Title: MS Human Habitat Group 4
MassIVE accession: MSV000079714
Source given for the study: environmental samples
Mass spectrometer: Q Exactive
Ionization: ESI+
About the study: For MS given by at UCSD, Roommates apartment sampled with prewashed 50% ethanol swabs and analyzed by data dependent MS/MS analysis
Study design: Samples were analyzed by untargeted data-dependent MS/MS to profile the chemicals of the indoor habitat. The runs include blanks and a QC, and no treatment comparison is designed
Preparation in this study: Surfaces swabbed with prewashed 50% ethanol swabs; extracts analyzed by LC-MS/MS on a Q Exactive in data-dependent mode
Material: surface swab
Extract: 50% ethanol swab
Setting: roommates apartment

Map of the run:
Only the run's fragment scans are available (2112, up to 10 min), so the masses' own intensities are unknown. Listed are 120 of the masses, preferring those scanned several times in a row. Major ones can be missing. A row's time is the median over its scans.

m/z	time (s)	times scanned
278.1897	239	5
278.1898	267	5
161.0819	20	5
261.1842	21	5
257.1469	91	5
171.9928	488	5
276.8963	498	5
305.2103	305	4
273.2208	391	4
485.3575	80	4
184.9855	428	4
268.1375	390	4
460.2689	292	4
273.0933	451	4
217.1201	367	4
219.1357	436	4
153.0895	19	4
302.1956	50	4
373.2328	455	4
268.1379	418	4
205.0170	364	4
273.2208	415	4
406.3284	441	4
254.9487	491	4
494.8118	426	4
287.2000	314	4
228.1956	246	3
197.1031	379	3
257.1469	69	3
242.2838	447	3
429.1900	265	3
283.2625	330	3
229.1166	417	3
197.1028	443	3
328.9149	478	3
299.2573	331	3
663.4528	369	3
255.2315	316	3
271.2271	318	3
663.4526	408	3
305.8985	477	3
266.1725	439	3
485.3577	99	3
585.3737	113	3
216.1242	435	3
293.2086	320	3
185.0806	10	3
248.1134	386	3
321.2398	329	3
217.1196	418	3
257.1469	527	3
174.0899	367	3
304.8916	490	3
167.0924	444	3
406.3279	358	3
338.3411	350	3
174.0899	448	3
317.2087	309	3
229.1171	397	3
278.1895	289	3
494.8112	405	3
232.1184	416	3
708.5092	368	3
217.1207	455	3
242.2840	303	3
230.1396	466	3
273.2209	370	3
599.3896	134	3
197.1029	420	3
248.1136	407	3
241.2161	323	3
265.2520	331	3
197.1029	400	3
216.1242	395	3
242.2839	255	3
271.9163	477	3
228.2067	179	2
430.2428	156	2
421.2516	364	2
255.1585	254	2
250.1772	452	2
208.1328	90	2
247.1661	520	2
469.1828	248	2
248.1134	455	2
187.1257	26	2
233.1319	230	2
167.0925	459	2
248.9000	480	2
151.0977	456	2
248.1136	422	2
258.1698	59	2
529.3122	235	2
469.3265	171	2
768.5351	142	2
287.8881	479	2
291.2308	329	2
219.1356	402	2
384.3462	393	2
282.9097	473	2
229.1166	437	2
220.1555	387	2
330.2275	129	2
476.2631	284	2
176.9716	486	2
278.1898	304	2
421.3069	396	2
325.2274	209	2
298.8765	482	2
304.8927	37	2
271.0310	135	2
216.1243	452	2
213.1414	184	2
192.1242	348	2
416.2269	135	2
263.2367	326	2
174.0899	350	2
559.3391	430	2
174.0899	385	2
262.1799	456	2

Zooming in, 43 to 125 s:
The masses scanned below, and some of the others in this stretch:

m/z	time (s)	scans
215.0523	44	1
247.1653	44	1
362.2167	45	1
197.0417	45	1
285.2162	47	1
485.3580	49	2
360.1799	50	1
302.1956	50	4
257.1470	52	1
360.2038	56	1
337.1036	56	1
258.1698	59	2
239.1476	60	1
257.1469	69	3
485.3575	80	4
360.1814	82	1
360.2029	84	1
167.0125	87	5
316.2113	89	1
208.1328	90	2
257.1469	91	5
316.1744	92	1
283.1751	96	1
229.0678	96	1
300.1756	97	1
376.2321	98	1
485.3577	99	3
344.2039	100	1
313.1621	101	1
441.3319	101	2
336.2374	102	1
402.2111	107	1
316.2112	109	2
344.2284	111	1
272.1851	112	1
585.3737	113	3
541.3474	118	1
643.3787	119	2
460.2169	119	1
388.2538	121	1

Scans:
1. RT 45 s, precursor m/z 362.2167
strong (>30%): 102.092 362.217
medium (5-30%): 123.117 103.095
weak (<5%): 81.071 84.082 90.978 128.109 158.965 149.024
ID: Tentative formulas, best first: C17H32NO7+ 0.67. Small ions: 123.117 C9H15+, 102.092 C5H12NO+.

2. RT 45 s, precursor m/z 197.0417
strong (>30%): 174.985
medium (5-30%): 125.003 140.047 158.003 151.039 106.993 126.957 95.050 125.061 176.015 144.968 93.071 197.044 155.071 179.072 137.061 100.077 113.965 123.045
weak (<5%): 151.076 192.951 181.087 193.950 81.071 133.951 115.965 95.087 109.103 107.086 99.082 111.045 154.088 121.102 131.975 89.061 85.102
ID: Best ion formula, uncertain: C7H10NaO5+. Another ion of the same compound would help confirm this. Much of the strong signal is not assigned to this ion.

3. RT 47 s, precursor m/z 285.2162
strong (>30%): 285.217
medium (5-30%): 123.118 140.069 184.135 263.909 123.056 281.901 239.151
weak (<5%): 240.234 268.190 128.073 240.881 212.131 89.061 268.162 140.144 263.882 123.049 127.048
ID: Neutral losses: NH3 to 268.190. Small ions: 140.144 C9H18N+, 89.061 C4H9O2+. Often a marker: 89.061 (polyethylene glycol unit); isomers are possible.

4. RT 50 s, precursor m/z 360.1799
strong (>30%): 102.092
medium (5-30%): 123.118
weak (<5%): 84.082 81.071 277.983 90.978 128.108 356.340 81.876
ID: Tentative formulas, best first: C20H26NO5+ 0.12. Small ions: 102.092 C5H12NO+.

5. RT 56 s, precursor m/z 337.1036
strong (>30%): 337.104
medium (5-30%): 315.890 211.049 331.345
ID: Ion formula C18H18NaO5+; adduct and structure open. Another ion of the same compound would help confirm this.

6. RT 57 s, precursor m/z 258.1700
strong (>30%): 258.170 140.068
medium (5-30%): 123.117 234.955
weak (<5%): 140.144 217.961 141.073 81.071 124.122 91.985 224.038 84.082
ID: Best ion formula, uncertain: C13H24NO4+. Another ion of the same compound would help confirm this.

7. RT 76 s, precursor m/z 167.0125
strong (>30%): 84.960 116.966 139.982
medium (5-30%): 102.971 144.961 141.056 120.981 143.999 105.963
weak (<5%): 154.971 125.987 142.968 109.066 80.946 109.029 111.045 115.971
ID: Reads as inorganic or metal-containing ion.

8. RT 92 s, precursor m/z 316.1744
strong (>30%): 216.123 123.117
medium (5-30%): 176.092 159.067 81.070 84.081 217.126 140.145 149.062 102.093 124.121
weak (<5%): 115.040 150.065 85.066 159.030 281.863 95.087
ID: Tentative formulas, best first: C15H26NO6+ 0.67. If C15H26NO6+: fragment formulas: 216.123 C10H18NO4+, 176.092 C7H14NO4+, 123.117 C9H15+, 102.093 C5H12NO+, 84.081 C5H10N+, 81.070 C6H9+.

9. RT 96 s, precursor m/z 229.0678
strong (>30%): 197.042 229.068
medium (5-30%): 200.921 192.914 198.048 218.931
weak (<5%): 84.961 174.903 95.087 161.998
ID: Best ion formula, uncertain: C8H14NaO6+. This spectrum alone may not be enough to confirm it.
Peak formulas, by exact mass:
- 229.068: C8H14NaO6+ (precursor)
- 197.042: C7H10NaO5+

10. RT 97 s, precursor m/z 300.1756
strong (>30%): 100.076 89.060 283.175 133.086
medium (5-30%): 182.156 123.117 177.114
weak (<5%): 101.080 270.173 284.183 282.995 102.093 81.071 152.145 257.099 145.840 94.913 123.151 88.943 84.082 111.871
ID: Small ions: 123.117 C9H15+, 100.076 C5H10NO+, 89.060 C4H9O2+. Often a marker: 89.060 (polyethylene glycol unit); isomers are possible.

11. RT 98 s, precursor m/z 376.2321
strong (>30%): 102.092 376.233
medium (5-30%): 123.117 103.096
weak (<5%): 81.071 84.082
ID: Tentative formulas, best first: C16H35NNaO7+ 0.52; C18H34NO7+ 0.47. Top candidate: [M+Na]+ of C16H35NO7. If C16H35NNaO7+: fragment formulas: 123.117 C9H15+, 102.092 C5H12NO+.

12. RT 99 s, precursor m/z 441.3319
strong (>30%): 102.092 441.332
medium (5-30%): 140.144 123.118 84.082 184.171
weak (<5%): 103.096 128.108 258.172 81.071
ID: Tentative formulas, best first: C24H45N2O5+ 0.39. Small ions: 140.144 C9H18N+, 102.092 C5H12NO+.

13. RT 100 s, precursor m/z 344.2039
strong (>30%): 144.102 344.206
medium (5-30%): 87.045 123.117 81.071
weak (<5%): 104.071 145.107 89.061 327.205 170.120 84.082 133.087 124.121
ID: Best ion formula, uncertain: C17H30NO6+.
Ranked candidates for C17H29NO6 [M+H]+:
- CC(=O)OCCN1C(C)(C)CC(OC(=O)CCC(=O)O)CC1(C)C (in silico) 0.13
- not listed 0.87
Peak formulas, by exact mass:
- 344.206: C17H30NO6+ (precursor)
- 144.102: C7H14NO2+
- 123.117: C9H15+
- 104.071: C4H10NO2+
- 87.045: C4H7O2+

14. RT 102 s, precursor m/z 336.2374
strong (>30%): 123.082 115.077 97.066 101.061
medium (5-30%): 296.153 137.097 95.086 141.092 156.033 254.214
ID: Best ion formula, uncertain: C16H34NO6+. This spectrum alone may not be enough to confirm it.

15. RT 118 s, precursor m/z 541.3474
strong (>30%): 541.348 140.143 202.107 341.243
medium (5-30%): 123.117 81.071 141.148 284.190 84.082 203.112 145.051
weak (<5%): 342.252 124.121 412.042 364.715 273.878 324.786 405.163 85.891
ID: Best ion formula, uncertain: C28H49N2O8+.
Peak formulas, by exact mass:
- 541.348: C28H49N2O8+ (precursor)
- 341.243: C18H33N2O4+
- 284.190: C18H24N2O+•
- 202.107: C9H16NO4+
- 145.051: C6H9O4+
- 140.143: C9H18N+
- 123.117: C9H15+
- 84.082: C5H10N+

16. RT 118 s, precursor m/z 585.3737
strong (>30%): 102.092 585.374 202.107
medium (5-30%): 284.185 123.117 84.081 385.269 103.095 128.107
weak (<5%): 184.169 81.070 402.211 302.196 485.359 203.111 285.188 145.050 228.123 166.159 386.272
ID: Best ion formula, uncertain: C30H53N2O9+.
Ranked candidates for C30H52N2O9 [M+H]+:
- CC1(C)CC(OC(=O)CCC(=O)OC2CC(C)(C)N(CCOC(=O)CCC(=O)O)C(C)(C)C2)CC(C)(C)N1CCO (in silico) 0.10
- not listed 0.90
Peak formulas, by exact mass:
- 585.374: C30H53N2O9+ (precursor)
- 402.211: C19H32NO8+
- 385.269: C20H37N2O5+
- 284.185: C15H26NO4+
- 202.107: C9H16NO4+
- 184.169: C11H22NO+
- 128.107: C7H14NO+
- 123.117: C9H15+
- 102.092: C5H12NO+
- 84.081: C5H10N+
- 81.070: C6H9+

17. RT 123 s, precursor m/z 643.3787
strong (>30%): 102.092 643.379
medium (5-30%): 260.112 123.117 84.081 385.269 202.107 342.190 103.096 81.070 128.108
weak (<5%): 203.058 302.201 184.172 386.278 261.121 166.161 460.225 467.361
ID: Tentative formulas, best first: C32H55N2O11+ 0.08. Small ions: 123.117 C9H15+, 102.092 C5H12NO+, 84.081 C5H10N+, 81.070 C6H9+.

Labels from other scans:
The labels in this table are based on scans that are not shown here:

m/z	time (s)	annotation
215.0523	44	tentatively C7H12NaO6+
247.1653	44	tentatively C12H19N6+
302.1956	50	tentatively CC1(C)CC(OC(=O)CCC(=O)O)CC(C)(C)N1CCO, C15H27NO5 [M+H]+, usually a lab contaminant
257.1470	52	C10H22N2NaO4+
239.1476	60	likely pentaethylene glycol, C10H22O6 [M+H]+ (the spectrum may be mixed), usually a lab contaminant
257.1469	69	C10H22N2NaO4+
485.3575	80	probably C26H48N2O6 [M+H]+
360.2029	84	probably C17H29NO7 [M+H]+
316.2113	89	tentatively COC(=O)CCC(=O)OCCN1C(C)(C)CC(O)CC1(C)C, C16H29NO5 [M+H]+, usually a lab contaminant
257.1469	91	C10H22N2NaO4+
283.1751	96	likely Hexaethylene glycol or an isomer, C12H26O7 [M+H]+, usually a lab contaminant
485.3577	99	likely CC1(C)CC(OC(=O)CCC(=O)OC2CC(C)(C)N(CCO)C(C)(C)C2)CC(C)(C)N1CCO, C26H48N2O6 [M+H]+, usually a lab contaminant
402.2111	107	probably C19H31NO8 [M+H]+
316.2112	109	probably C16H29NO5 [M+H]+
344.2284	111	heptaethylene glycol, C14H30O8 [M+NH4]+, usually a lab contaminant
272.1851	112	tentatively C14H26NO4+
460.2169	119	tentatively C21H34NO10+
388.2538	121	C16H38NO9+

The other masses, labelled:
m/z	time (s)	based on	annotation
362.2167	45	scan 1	unassigned
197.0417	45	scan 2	tentatively C7H10NaO5+ (the spectrum may be mixed)
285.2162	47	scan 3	unassigned
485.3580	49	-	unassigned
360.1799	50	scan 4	unassigned
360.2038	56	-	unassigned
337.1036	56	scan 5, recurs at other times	probably C18H18NaO5+ (perhaps background, or a peak's tail)
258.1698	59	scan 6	tentatively C13H24NO4+
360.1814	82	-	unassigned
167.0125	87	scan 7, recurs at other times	probably an inorganic or metal-containing ion (perhaps background, or a peak's tail)
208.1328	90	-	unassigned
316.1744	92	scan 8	unassigned
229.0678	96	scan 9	tentatively C8H14NaO6+
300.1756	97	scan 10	unassigned
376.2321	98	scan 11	unassigned
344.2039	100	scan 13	tentatively C17H30NO6+
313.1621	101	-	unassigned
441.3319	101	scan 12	unassigned
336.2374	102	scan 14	tentatively C16H34NO6+
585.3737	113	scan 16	tentatively C30H53N2O9+
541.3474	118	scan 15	tentatively C28H49N2O8+
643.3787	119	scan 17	unassigned